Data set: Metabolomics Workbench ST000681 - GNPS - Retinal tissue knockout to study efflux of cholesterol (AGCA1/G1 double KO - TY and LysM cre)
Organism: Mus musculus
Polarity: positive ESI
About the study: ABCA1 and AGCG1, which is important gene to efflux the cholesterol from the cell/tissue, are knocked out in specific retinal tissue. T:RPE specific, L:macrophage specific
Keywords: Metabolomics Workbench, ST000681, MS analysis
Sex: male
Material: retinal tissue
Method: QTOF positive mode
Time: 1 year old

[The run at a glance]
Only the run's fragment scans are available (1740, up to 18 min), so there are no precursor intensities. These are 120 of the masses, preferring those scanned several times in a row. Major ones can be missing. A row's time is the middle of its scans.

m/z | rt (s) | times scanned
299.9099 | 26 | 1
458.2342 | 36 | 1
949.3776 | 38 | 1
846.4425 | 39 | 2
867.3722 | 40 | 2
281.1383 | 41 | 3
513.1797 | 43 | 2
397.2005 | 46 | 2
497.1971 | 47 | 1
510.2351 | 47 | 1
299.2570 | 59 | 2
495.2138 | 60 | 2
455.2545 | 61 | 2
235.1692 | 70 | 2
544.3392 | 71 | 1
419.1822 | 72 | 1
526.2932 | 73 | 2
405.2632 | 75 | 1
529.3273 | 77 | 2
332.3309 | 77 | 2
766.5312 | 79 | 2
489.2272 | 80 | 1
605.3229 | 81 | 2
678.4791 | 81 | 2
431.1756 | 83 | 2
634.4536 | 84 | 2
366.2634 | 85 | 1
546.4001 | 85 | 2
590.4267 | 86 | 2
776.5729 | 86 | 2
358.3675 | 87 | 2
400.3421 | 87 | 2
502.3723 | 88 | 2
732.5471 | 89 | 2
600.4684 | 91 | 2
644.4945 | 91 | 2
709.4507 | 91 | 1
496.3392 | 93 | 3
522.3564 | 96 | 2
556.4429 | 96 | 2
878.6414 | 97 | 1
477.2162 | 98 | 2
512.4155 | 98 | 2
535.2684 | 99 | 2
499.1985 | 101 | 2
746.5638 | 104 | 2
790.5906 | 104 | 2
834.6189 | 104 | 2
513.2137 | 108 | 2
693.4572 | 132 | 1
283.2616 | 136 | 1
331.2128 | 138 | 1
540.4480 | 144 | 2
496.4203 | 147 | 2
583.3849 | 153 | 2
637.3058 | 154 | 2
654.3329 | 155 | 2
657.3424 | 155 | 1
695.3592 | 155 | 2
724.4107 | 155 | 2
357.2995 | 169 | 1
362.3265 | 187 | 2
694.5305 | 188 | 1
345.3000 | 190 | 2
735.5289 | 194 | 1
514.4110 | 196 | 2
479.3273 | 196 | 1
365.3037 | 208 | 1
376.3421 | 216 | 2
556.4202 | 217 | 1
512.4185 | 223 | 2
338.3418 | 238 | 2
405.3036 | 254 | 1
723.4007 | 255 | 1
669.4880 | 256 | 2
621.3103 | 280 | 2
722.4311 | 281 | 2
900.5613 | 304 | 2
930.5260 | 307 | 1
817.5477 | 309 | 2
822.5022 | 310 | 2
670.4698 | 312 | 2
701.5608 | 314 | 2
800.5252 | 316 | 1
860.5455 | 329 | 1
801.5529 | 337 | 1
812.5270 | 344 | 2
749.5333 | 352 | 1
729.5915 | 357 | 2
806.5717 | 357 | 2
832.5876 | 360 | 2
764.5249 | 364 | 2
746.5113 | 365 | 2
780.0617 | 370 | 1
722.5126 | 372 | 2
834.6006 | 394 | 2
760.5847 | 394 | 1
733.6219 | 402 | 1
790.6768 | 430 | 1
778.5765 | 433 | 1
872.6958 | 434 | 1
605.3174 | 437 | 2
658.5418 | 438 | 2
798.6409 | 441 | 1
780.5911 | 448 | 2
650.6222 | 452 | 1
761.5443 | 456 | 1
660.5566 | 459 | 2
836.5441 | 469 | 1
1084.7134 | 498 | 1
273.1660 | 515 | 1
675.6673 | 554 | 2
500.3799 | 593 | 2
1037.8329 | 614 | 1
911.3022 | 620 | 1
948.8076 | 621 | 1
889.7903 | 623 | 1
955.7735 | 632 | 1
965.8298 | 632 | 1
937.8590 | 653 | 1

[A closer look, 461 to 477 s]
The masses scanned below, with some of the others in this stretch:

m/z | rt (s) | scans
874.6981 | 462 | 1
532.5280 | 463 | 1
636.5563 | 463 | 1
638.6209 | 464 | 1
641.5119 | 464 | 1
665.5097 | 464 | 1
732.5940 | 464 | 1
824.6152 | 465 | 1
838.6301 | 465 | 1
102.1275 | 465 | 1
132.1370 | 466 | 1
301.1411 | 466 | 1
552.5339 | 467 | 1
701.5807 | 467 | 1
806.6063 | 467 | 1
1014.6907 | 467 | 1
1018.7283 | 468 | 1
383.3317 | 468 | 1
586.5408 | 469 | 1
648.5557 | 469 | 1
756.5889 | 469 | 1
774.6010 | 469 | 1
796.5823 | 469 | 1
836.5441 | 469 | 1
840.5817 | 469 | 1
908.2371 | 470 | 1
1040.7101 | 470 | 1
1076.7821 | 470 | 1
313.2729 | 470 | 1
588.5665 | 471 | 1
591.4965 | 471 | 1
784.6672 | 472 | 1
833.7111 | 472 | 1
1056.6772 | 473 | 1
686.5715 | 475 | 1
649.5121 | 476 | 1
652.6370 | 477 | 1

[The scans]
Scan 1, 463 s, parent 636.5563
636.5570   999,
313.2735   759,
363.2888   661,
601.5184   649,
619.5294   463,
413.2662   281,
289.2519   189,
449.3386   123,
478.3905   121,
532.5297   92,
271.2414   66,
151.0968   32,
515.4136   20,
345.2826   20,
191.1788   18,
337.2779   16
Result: The fragments point to diacylglycerol: DG 16:0_20:3, C39H70O5, [M+NH4]+.
Peak formulas, by exact mass:
  m/z 151.0968 C6H15O4+
  m/z 271.2414 C20H31+
  m/z 289.2519 C20H33O+
  m/z 313.2735 C19H37O3+
  m/z 363.2888 C23H39O3+
  m/z 478.3905 C29H52NO4+
  m/z 601.5184 C39H69O4+ (H2O + NH3 lost)
  m/z 619.5294 C39H71O5+ (NH3 lost)
  m/z 636.5570 precursor

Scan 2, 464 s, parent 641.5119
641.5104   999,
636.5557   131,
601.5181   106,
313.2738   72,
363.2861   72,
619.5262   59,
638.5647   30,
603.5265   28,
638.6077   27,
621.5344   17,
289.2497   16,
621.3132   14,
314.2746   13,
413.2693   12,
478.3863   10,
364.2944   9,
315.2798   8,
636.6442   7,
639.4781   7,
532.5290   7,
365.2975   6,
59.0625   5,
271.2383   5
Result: Appears at about the same time as scan 1, and together they fit one molecule, C39H70O5, as [M+NH4]+ there and [M+Na]+ here. The ion is then C39H70NaO5+.

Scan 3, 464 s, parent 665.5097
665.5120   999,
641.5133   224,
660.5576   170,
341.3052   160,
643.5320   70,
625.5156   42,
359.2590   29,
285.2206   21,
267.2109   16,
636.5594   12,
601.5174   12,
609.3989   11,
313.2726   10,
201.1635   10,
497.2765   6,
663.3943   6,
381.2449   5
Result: Best ion formula, uncertain: C41H70NaO5+.
Peak formulas, by exact mass:
  m/z 201.1635 C15H21+
  m/z 267.2109 C20H27+
  m/z 285.2206 C20H29O+
  m/z 313.2726 C19H37O3+
  m/z 341.3052 C21H41O3+
  m/z 359.2590 C23H35O3+
  m/z 665.5120 precursor

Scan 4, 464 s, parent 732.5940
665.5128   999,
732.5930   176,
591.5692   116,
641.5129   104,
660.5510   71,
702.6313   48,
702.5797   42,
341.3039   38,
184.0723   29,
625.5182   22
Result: Best ion formula, uncertain: C41H83NO7P+. A better scan would help confirm this.

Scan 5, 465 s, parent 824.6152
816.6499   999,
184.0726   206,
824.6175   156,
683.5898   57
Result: Best ion formula, uncertain: C47H87NO8P+. Much of the strong signal is not assigned to this ion.

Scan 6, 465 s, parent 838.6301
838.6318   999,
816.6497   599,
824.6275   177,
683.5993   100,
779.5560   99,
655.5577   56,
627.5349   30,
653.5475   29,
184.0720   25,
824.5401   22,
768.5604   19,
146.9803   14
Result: Best ion formula, uncertain: C46H90NNaO8P+.

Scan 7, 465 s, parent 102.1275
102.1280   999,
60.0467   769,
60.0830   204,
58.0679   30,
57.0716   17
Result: Best ion formula, uncertain: C6H16N+.

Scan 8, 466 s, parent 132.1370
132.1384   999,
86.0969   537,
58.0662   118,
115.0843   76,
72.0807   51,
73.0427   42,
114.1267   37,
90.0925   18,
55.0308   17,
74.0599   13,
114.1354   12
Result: Small ions: 114.1267 C7H16N+, 86.0969 C5H12N+, 72.0807 C4H10N+. No formula scored well. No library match.

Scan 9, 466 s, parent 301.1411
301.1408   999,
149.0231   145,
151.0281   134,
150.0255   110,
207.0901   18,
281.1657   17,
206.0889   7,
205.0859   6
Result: Likely formula C16H22O4 ([M+Na]+, ion C16H22NaO4+).

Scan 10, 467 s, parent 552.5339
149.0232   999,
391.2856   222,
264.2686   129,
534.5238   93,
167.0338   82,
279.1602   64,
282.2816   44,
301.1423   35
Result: Ion formula C35H70NO3+; adduct and structure open. A better scan would help confirm this.

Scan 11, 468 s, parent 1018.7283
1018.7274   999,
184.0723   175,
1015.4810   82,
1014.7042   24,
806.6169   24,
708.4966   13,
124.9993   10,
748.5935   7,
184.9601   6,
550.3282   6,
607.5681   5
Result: Probably PC 54:12, C62H100NO8P, as [M+H]+. (p = 0.89).
Peak formulas, by exact mass:
  m/z 124.9993 C2H6O4P+
  m/z 184.0723 C5H15NO4P+
  m/z 806.6169 C51H85NO4P+
  m/z 1018.7274 precursor

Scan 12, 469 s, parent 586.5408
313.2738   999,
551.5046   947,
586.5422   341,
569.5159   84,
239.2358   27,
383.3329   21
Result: The fragments point to diacylglycerol: DG 16:0_16:0, C35H68O5, [M+NH4]+.
Peak formulas, by exact mass:
  m/z 313.2738 C19H37O3+
  m/z 551.5046 C35H67O4+ (H2O + NH3 lost)
  m/z 569.5159 C35H69O5+ (NH3 lost)
  m/z 586.5422 precursor

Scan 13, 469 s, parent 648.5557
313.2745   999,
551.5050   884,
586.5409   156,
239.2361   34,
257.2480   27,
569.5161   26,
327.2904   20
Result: Best ion formula, uncertain: C40H74NO5+.
Peak formulas, by exact mass:
  m/z 313.2745 C19H37O3+
  m/z 551.5050 C35H67O4+ (C5H7NO lost)

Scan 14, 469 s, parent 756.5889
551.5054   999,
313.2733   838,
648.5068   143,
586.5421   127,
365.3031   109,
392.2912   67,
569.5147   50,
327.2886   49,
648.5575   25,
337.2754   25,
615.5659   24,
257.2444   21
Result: Best ion formula, uncertain: C43H83NO7P+. A better scan would help confirm this. (p = 0.72).
Peak formulas, by exact mass:
  m/z 313.2733 C19H37O3+
  m/z 327.2886 C20H39O3+
  m/z 365.3031 C23H41O3+
  m/z 392.2912 C20H43NO4P+
  m/z 551.5054 C35H67O4+

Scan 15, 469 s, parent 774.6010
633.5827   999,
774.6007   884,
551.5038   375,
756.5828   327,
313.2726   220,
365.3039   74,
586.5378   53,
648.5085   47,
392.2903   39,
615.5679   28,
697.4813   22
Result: phosphatidylethanolamine; PE 38:1; C43H84NO8P; [M+H]+.
Peak formulas, by exact mass:
  m/z 313.2726 C19H37O3+
  m/z 365.3039 C23H41O3+
  m/z 551.5038 C35H67O4+
  m/z 586.5378 C35H72NO5+
  m/z 633.5827 C41H77O4+
  m/z 774.6007 precursor

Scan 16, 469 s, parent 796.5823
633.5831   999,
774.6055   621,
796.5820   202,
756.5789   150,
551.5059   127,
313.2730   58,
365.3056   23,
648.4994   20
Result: Appears at about the same time as scan 15, and together they fit one molecule, C43H84NO8P, as [M+H]+ there and [M+Na]+ here. The ion is then C43H84NNaO8P+.
Peak formulas, by exact mass:
  m/z 313.2730 C19H37O3+
  m/z 551.5059 C35H67O4+
  m/z 633.5831 C41H77O4+
  m/z 796.5820 precursor

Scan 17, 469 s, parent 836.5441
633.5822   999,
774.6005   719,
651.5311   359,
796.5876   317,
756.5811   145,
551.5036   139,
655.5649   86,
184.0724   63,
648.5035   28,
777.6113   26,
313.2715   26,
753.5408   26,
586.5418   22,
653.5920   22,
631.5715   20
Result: [M+H]+ of PS 40:6, C46H78NO10P (rule-based lipid annotation).
Peak formulas, by exact mass:
  m/z 551.5036 C35H67O4+
  m/z 655.5649 C43H75O4+
  m/z 756.5811 C46H78NO7+ (HPO3 lost)

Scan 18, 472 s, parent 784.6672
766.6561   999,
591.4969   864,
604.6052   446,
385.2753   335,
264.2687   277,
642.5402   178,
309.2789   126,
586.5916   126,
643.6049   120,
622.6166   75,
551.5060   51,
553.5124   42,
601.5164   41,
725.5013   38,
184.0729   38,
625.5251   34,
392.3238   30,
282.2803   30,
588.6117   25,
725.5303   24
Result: Likely formula C46H89NO8 ([M+H]+, ion C46H90NO8+). (p = 0.92).
Peak formulas, by exact mass:
  m/z 264.2687 C18H34N+
  m/z 309.2789 C20H37O2+
  m/z 551.5060 C35H67O4+
  m/z 586.5916 C40H76NO+
  m/z 604.6052 C40H78NO2+
  m/z 622.6166 C40H80NO3+
  m/z 643.6049 C43H79O3+
  m/z 766.6561 C46H88NO7+ (H2O lost)

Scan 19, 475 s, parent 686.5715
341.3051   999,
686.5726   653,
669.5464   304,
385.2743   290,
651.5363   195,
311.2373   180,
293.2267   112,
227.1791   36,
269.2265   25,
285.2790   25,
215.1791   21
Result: Lipid: DG 18:0_22:6 (C43H72O5, [M+NH4]+).
Peak formulas, by exact mass:
  m/z 293.2267 C22H29+
  m/z 311.2373 C22H31O+
  m/z 341.3051 C21H41O3+
  m/z 385.2743 C25H37O3+
  m/z 651.5363 C43H71O4+ (H2O + NH3 lost)
  m/z 669.5464 C43H73O5+ (NH3 lost)
  m/z 686.5726 precursor

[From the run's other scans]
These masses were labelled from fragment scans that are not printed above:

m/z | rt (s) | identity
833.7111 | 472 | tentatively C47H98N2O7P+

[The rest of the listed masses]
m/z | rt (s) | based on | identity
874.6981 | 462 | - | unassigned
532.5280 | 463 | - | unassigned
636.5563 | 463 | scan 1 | DG 16:0_20:3, C39H70O5 [M+NH4]+
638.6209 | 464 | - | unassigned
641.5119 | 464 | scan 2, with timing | probably [M+Na]+ of the molecule that gives 636.5563 (DG 16:0_20:3)
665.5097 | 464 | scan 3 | tentatively C41H70NaO5+
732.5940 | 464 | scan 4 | tentatively C41H83NO7P+
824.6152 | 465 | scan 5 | tentatively C47H87NO8P+ (the spectrum may be mixed)
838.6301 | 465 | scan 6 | tentatively C46H90NNaO8P+
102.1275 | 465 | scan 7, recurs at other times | tentatively C6H16N+ (perhaps background, or a peak's tail)
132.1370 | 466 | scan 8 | unassigned
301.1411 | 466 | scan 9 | probably C16H22O4 [M+Na]+
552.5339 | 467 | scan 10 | probably C35H70NO3+
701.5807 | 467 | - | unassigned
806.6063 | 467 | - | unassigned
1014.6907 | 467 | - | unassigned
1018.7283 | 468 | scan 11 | likely PC 54:12, C62H100NO8P [M+H]+
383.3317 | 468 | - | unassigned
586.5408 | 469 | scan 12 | DG 16:0_16:0, C35H68O5 [M+NH4]+
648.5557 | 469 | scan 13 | tentatively C40H74NO5+
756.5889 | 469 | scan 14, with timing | probably [M+H-H2O]+ of the molecule that gives 774.6010 (PE 38:1)
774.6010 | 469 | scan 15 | PE 38:1, C43H84NO8P [M+H]+
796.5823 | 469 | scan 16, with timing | probably [M+Na]+ of the molecule that gives 774.6010 (PE 38:1)
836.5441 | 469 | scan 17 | PS 40:6, C46H78NO10P [M+H]+
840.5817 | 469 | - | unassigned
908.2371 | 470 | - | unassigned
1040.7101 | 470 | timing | probably [M+Na]+ of the molecule that gives 1018.7283 (likely PC 54:12)
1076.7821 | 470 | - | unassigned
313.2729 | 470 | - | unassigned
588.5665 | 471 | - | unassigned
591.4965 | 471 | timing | probably [M+Na]+ of the molecule that gives 586.5408 (DG 16:0_16:0)
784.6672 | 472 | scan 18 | probably C46H89NO8 [M+H]+
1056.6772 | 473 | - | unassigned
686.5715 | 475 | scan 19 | DG 18:0_22:6, C43H72O5 [M+NH4]+
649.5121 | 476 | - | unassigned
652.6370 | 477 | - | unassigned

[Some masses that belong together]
- At 463 s, 2 masses probably come from one molecule, DG 16:0_20:3 (C39H70O5): 636.5563 [M+NH4]+ and 641.5119 [M+Na]+.
- At 468 s, 2 masses probably come from one molecule, likely PC 54:12 (C62H100NO8P): 1018.7283 [M+H]+ and 1040.7101 [M+Na]+.
- At 469 s, 2 masses probably come from one molecule, DG 16:0_16:0 (C35H68O5): 586.5408 [M+NH4]+ and 591.4965 [M+Na]+.
- At 469 s, 3 masses probably come from one molecule, PE 38:1 (C43H84NO8P): 774.6010 [M+H]+, 796.5823 [M+Na]+ and 756.5889 [M+H-H2O]+.